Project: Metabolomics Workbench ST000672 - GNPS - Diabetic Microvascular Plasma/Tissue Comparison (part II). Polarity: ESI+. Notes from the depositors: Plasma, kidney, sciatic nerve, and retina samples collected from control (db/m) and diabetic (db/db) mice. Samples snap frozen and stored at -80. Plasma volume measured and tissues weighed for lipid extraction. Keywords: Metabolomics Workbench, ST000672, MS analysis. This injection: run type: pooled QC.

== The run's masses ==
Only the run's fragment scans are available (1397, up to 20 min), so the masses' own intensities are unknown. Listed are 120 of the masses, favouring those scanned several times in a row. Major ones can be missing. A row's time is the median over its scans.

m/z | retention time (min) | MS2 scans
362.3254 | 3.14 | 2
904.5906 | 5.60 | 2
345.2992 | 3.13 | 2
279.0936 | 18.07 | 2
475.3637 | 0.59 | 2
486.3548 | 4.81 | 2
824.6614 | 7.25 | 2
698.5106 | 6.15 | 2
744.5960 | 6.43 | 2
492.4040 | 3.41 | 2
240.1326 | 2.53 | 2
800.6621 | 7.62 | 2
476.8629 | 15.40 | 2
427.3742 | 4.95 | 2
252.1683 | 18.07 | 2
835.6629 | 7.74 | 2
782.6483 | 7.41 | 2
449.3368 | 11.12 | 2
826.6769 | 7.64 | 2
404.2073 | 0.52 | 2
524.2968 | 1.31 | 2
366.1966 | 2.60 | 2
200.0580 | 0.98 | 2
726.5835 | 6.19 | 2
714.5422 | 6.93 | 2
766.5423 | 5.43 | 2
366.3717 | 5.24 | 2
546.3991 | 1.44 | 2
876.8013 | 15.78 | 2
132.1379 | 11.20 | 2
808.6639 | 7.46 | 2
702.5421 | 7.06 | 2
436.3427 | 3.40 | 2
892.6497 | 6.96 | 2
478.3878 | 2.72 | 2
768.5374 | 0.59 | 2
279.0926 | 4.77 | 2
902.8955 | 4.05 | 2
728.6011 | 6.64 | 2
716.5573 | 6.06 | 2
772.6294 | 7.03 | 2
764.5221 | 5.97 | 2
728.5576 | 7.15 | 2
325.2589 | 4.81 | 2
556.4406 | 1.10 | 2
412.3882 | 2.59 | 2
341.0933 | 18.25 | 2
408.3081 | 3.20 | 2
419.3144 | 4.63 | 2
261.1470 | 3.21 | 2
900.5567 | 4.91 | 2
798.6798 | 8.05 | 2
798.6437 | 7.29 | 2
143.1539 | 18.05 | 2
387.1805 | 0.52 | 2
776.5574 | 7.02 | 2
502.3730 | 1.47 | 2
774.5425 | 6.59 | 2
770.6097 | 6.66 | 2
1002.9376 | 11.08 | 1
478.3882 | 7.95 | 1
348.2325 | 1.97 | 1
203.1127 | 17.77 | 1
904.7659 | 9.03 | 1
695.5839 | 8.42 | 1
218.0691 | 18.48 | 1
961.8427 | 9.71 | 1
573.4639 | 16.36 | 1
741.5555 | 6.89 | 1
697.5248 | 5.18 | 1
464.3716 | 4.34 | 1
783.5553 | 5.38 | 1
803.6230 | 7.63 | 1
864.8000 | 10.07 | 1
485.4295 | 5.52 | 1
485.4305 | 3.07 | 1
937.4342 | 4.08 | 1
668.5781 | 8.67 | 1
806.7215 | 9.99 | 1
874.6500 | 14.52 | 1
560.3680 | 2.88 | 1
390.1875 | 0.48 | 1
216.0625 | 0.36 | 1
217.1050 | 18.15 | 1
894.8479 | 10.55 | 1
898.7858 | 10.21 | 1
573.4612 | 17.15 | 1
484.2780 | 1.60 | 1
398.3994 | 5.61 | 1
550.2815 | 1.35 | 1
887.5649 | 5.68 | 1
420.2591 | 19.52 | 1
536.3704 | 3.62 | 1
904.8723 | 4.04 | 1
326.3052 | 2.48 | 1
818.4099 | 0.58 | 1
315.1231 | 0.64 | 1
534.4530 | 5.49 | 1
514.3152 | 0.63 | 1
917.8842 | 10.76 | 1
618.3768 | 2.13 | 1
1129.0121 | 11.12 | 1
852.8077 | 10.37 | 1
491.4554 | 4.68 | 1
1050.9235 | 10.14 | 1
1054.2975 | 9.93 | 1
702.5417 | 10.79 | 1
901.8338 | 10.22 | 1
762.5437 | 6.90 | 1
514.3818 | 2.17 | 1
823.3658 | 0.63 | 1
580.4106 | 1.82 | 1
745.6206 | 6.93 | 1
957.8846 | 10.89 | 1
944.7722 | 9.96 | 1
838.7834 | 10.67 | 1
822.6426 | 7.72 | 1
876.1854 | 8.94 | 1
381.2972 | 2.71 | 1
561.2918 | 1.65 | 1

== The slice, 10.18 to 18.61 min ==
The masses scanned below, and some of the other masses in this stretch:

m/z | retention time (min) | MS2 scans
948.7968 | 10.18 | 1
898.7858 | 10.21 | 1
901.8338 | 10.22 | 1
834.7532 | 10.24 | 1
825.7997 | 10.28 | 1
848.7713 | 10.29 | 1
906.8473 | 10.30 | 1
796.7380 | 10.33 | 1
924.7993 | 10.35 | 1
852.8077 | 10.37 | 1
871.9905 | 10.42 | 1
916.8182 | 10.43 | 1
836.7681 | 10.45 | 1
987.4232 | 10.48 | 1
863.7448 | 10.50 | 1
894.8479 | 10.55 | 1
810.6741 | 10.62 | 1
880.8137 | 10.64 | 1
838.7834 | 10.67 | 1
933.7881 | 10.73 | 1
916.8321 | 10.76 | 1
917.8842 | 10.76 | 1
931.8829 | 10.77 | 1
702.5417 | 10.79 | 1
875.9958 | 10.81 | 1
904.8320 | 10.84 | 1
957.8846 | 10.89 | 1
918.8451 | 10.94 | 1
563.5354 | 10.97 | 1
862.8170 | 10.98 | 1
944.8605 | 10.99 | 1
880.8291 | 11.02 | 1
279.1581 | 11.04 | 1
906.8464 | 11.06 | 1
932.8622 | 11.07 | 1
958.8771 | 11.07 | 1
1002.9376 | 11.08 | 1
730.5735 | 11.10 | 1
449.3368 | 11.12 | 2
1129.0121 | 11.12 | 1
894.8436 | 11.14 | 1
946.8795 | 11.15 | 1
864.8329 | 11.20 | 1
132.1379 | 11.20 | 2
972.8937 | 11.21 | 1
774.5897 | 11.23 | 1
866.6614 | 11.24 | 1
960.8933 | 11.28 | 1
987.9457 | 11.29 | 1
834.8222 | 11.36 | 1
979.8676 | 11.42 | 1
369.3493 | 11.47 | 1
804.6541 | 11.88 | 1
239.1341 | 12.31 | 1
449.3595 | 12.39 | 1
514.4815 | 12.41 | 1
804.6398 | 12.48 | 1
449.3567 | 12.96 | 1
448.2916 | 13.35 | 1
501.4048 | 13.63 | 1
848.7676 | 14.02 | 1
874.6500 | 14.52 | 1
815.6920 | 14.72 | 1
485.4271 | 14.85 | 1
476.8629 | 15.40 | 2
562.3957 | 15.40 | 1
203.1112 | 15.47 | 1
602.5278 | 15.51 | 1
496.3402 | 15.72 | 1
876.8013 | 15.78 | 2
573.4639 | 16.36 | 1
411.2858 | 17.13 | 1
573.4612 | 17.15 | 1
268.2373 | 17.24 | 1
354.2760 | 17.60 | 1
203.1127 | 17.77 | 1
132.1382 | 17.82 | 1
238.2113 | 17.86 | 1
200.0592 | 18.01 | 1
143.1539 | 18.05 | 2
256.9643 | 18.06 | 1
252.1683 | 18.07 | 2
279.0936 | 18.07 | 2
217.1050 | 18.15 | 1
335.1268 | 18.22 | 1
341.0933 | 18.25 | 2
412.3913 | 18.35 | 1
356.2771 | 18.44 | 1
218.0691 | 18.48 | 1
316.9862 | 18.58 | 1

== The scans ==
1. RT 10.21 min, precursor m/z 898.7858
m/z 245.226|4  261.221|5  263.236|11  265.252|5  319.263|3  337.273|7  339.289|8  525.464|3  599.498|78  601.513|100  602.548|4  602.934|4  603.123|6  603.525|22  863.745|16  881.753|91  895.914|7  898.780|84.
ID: Ion formula C57H104NO6+; adduct and structure open.

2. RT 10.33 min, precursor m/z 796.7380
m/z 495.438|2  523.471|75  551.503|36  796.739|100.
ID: Best ion formula, uncertain: C49H98NO6+.
Peak formulas, by exact mass:
- 523.471 = C33H63O4+
- 551.503 = C35H67O4+
- 796.739 = C49H98NO6+ (precursor)

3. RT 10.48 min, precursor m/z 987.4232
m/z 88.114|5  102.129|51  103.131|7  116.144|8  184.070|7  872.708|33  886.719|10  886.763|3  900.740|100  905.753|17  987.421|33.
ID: Fragments with one fitting formula: 116.144 C7H18N+, 102.129 C6H16N+. Formula: undetermined. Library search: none.

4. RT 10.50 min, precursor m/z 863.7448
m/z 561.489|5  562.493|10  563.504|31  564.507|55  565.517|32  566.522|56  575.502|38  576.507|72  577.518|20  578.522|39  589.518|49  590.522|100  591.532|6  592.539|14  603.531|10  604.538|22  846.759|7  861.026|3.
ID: Best ion formula, uncertain: C55H100NaO5+.

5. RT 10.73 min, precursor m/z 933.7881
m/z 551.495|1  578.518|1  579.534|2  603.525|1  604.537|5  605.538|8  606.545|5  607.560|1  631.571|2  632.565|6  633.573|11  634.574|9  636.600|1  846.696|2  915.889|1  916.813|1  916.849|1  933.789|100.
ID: Best ion formula, uncertain: C61H105O6+.

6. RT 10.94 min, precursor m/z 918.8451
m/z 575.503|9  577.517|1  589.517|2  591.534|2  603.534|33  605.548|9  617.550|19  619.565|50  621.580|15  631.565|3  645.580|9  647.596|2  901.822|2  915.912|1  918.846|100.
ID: triacylglycerol; TG 55:2; C58H108O6; [M+NH4]+. Sum composition; the individual chains are not resolved.
Peak formulas, by exact mass:
- 575.503 = C37H67O4+
- 591.534 = C38H71O4+
- 603.534 = C39H71O4+
- 605.548 = C39H73O4+
- 617.550 = C40H73O4+
- 619.565 = C40H75O4+
- 621.580 = C40H77O4+
- 631.565 = C41H75O4+
- 645.580 = C42H77O4+
- 901.822 = C58H109O6+ loss of NH3
- 918.846 = C58H112NO6+ (precursor)

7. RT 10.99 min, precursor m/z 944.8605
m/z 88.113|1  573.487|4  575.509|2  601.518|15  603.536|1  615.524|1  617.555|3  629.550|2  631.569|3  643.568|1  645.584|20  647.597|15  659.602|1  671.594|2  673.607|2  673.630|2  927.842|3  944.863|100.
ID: Level 3: TG 57:3 | C60H110O6 | [M+NH4]+. Sum composition; the individual chains are not resolved.
Peak formulas, by exact mass:
- 88.113 = C5H14N+
- 573.487 = C37H65O4+
- 601.518 = C39H69O4+
- 603.536 = C39H71O4+
- 629.550 = C41H73O4+
- 631.569 = C41H75O4+
- 643.568 = C42H75O4+
- 645.584 = C42H77O4+
- 647.597 = C42H79O4+
- 671.594 = C44H79O4+
- 673.630 = C41H85O6+
- 927.842 = C60H111O6+ loss of NH3
- 944.863 = C60H114NO6+ (precursor)

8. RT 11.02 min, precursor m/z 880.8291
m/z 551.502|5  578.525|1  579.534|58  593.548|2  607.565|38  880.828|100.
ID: triacylglycerol; TG 52:0; C55H106O6; [M+NH4]+. Only the total of carbons and double bonds is known.
Peak formulas, by exact mass:
- 551.502 = C35H67O4+
- 579.534 = C37H71O4+
- 607.565 = C39H75O4+
- 880.828 = C55H110NO6+ (precursor)

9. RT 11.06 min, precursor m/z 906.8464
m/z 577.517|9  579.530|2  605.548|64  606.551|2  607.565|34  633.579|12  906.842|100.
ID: Lipid: TG 54:1 (C57H108O6, [M+NH4]+).
Peak formulas, by exact mass:
- 577.517 = C37H69O4+
- 605.548 = C39H73O4+
- 607.565 = C39H75O4+
- 633.579 = C41H77O4+
- 906.842 = C57H112NO6+ (precursor)

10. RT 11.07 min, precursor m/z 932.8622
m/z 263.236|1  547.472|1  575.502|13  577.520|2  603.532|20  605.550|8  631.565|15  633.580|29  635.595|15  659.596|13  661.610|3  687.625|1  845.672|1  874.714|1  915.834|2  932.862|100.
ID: triacylglycerol; TG 56:2; C59H110O6; [M+NH4]+. Sum composition; the individual chains are not resolved.
Peak formulas, by exact mass:
- 575.502 = C37H67O4+
- 577.520 = C37H69O4+
- 603.532 = C39H71O4+
- 605.550 = C39H73O4+
- 631.565 = C41H75O4+
- 633.580 = C41H77O4+
- 635.595 = C41H79O4+
- 659.596 = C43H79O4+
- 661.610 = C43H81O4+
- 915.834 = C59H111O6+ loss of NH3
- 932.862 = C59H114NO6+ (precursor)

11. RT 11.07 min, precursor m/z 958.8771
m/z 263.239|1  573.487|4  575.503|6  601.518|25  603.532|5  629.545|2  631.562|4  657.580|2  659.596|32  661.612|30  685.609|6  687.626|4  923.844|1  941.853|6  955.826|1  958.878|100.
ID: Level 3: TG 58:3 | C61H112O6 | [M+NH4]+. Sum composition; the individual chains are not resolved.
Peak formulas, by exact mass:
- 573.487 = C37H65O4+
- 575.503 = C37H67O4+
- 601.518 = C39H69O4+
- 603.532 = C39H71O4+
- 631.562 = C41H75O4+
- 657.580 = C43H77O4+
- 659.596 = C43H79O4+
- 661.612 = C43H81O4+
- 685.609 = C45H81O4+
- 687.626 = C45H83O4+
- 941.853 = C61H113O6+ loss of NH3
- 958.878 = C61H116NO6+ (precursor)

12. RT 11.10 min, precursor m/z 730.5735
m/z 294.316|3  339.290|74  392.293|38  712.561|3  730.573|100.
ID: Ion formula C41H81NO7P+; adduct and structure open.
Peak formulas, by exact mass:
- 294.316 = C20H40N+
- 339.290 = C21H39O3+
- 712.561 = C41H79NO6P+ loss of H2O
- 730.573 = C41H81NO7P+ (precursor)

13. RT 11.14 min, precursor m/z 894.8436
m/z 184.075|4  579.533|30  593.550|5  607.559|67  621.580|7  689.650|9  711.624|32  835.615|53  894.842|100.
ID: Level 3: TG 53:0 | C56H108O6 | [M+NH4]+.
Peak formulas, by exact mass:
- 579.533 = C37H71O4+
- 593.550 = C38H73O4+
- 621.580 = C40H77O4+
- 894.842 = C56H112NO6+ (precursor)

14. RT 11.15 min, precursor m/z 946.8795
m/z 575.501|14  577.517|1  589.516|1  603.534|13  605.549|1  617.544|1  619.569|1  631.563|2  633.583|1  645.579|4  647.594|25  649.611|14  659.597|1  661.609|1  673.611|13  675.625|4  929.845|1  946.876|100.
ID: triacylglycerol; TG 57:2; C60H112O6; [M+NH4]+. Only the total of carbons and double bonds is known.
Peak formulas, by exact mass:
- 575.501 = C37H67O4+
- 577.517 = C37H69O4+
- 603.534 = C39H71O4+
- 619.569 = C40H75O4+
- 631.563 = C41H75O4+
- 645.579 = C42H77O4+
- 647.594 = C42H79O4+
- 649.611 = C42H81O4+
- 661.609 = C43H81O4+
- 673.611 = C44H81O4+
- 675.625 = C44H83O4+
- 946.876 = C60H116NO6+ (precursor)

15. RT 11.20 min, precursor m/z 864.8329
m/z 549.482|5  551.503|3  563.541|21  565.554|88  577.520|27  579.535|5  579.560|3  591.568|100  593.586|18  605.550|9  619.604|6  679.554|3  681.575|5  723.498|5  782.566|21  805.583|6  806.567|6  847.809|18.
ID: Best ion formula, uncertain: C55H110NO5+.
Peak formulas, by exact mass:
- 563.541 = C37H71O3+
- 565.554 = C37H73O3+
- 579.535 = C37H71O4+
- 591.568 = C39H75O3+
- 593.586 = C39H77O3+
- 619.604 = C41H79O3+
- 847.809 = C55H107O5+ loss of NH3

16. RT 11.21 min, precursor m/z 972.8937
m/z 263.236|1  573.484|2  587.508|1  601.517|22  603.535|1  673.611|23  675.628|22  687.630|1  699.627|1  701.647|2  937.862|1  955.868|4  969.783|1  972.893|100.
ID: Level 3: TG 59:3 | C62H114O6 | [M+NH4]+.
Peak formulas, by exact mass:
- 573.484 = C37H65O4+
- 601.517 = C39H69O4+
- 603.535 = C39H71O4+
- 673.611 = C44H81O4+
- 675.628 = C44H83O4+
- 701.647 = C46H85O4+
- 955.868 = C62H115O6+ loss of NH3
- 972.893 = C62H118NO6+ (precursor)

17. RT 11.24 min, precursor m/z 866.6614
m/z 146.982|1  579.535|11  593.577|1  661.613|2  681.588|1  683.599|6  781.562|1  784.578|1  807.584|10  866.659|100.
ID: Likely the lipid PC 40:1 (C48H94NO8P, [M+Na]+).
Peak formulas, by exact mass:
- 146.982 = C2H5NaO4P+
- 784.578 = C42H84NNaO8P+ loss of C6H10
- 807.584 = C45H85NaO8P+ loss of C3H9N
- 866.659 = C48H94NNaO8P+ (precursor)

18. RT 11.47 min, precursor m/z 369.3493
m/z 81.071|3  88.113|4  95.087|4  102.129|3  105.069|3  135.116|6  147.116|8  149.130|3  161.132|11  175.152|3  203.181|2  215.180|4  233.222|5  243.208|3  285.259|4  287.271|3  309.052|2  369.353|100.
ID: Ion formula C27H45+; adduct and structure open.

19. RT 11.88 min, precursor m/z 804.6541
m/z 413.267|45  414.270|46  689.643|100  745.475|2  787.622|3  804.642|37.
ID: Best ion formula, uncertain: C45H91NO8P+.

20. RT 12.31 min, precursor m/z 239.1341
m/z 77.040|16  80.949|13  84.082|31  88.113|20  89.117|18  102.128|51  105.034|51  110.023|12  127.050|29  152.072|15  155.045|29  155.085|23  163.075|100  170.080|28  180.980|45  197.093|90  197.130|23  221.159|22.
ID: Fragments with one fitting formula: 84.082 C5H10N+. Often a marker: 84.082 (lysine or pipecolate immonium); isomers are possible. Formula: undetermined. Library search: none.

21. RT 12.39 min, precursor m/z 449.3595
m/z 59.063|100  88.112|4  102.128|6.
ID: Ion formula C26H50NaO4+; adduct and structure open. This ion alone may not settle the call.

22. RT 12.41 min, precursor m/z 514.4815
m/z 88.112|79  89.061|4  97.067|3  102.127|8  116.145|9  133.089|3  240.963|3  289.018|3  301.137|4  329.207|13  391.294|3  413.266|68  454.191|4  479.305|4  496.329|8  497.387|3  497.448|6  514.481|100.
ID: Fragments with one fitting formula: 102.127 C6H16N+, 88.112 C5H14N+. Formula: undetermined. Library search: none.

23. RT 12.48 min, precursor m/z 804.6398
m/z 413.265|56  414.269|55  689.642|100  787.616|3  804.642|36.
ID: Best ion formula, uncertain: C45H91NO8P+.
Peak formulas, by exact mass:
- 413.265 = C19H42O7P+
- 804.642 = C45H91NO8P+ (precursor)

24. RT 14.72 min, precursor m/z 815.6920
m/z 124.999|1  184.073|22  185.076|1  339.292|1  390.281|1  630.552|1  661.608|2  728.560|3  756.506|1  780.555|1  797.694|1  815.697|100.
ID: A weak lead: SM 42:2;O2, C47H93N2O6P, [M+H]+. The selected precursor is its M+2 isotope peak.

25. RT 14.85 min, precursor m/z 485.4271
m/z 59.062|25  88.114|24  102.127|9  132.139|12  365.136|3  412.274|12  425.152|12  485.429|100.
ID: Fragments with one fitting formula: 132.139 C7H18NO+, 102.127 C6H16N+. Formula: undetermined. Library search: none.

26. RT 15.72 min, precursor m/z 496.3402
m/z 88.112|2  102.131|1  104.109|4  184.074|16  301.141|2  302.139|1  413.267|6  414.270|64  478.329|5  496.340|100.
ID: Ion formula C24H51NO7P+; adduct and structure open.

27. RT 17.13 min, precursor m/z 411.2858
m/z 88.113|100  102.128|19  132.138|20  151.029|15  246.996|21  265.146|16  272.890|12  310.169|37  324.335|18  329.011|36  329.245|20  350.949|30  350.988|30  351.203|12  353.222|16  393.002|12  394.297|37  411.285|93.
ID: Fragments with one fitting formula: 132.138 C7H18NO+, 102.128 C6H16N+. Formula: undetermined. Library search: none.

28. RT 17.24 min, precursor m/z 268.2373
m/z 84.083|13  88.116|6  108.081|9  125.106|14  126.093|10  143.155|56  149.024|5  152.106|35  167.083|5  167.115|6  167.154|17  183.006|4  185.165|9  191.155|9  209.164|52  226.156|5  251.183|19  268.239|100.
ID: Mass differences fit C3H9N to 209.164. Fragments with one fitting formula: 143.155 C8H19N2+, 108.081 C7H10N+. Tentative formulas, best first: C15H30N3O+ 0.35. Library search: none.

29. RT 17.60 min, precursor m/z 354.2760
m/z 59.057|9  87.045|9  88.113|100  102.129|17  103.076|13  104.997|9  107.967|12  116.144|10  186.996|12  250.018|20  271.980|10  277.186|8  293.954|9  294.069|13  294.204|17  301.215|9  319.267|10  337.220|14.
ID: Fragments with one fitting formula: 116.144 C7H18N+, 103.076 C5H11O2+, 87.045 C4H7O2+. Formula: undetermined. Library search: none.

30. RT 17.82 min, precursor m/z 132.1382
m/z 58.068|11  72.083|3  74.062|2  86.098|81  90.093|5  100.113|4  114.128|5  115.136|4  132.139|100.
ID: Best ion formula, uncertain: C7H18NO+. The call may need more than this one scan.

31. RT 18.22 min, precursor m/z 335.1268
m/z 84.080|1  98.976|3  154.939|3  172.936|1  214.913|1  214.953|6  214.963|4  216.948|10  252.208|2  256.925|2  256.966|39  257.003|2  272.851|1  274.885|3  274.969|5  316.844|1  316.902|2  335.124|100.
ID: Best ion formula, uncertain: C19H20NaO4+. This ion alone may not settle the call.

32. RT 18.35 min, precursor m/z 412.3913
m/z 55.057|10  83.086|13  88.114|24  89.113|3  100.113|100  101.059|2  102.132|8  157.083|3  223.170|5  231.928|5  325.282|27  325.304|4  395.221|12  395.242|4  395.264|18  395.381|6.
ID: Fragments with one fitting formula: 100.113 C6H14N+, 83.086 C6H11+. Formula: undetermined. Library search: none.

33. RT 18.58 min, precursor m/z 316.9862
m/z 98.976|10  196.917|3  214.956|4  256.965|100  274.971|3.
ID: Reads as inorganic or metal-containing ion.

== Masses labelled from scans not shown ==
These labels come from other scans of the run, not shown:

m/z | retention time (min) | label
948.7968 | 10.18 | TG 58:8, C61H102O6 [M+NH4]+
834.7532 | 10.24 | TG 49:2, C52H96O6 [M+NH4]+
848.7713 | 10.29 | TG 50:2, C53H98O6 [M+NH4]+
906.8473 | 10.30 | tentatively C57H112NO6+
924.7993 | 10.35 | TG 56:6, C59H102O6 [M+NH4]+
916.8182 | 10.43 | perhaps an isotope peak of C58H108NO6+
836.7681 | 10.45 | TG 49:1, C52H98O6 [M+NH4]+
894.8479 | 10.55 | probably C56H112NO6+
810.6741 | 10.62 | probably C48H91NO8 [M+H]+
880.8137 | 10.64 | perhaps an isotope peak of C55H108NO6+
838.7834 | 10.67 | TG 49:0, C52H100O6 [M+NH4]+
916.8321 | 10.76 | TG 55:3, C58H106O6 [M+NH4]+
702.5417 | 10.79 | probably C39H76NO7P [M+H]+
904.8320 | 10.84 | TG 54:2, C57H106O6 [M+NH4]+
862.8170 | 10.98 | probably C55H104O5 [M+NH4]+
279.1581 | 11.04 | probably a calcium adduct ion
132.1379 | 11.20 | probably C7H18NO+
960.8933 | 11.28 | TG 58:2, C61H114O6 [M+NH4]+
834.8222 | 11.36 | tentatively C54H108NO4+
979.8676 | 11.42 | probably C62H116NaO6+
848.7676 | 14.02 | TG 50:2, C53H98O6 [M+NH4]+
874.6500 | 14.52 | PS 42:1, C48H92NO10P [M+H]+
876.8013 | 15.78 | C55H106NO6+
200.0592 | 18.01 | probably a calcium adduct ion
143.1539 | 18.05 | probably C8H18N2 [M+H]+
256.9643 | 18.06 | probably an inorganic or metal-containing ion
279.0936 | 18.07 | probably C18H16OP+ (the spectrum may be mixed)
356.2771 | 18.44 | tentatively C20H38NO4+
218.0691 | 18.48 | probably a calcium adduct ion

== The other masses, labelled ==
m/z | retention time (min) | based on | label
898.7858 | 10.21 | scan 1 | probably C57H104NO6+
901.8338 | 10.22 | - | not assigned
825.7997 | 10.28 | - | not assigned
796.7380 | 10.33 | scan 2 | tentatively C49H98NO6+
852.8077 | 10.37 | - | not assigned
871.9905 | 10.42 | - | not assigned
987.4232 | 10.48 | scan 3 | not assigned
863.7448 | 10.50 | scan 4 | tentatively C55H100NaO5+
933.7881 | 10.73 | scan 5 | tentatively C61H105O6+
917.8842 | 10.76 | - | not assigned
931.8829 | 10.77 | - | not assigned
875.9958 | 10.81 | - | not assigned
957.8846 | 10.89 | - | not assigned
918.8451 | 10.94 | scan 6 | TG 55:2, C58H108O6 [M+NH4]+
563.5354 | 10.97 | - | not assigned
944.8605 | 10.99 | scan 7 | TG 57:3, C60H110O6 [M+NH4]+
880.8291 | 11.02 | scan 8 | TG 52:0, C55H106O6 [M+NH4]+
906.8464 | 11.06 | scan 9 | TG 54:1, C57H108O6 [M+NH4]+
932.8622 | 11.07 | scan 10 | TG 56:2, C59H110O6 [M+NH4]+
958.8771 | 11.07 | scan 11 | TG 58:3, C61H112O6 [M+NH4]+
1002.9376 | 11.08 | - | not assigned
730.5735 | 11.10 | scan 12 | C41H81NO7P+
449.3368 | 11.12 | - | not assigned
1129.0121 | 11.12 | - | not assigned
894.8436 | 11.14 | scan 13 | TG 53:0, C56H108O6 [M+NH4]+
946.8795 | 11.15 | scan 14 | TG 57:2, C60H112O6 [M+NH4]+
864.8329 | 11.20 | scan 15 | tentatively C55H110NO5+
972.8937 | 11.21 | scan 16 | TG 59:3, C62H114O6 [M+NH4]+
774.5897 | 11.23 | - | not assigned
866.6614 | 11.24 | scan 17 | likely PC 40:1, C48H94NO8P [M+Na]+
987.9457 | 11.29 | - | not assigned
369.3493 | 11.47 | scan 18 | probably C27H45+
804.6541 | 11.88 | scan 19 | tentatively C45H91NO8P+
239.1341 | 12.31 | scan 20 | not assigned
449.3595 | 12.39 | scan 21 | probably C26H50NaO4+
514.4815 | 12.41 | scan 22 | not assigned
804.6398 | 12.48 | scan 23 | tentatively C45H91NO8P+
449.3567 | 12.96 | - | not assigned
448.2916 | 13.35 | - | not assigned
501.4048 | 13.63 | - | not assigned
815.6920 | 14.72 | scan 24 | perhaps an isotope peak of C47H94N2O6P+
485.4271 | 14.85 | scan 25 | not assigned
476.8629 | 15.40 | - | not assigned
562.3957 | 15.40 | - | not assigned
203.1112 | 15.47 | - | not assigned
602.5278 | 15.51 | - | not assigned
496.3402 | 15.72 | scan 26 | probably C24H51NO7P+
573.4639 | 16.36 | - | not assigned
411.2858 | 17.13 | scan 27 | not assigned
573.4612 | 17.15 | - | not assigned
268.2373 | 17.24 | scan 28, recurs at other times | not assigned (perhaps background, or a peak's tail)
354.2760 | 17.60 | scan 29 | not assigned
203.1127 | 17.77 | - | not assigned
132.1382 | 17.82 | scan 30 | tentatively C7H18NO+
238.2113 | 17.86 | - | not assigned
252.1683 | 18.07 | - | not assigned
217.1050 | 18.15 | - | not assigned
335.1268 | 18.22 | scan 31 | tentatively C19H20NaO4+
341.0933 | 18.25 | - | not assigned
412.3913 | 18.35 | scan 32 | not assigned
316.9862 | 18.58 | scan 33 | probably an inorganic or metal-containing ion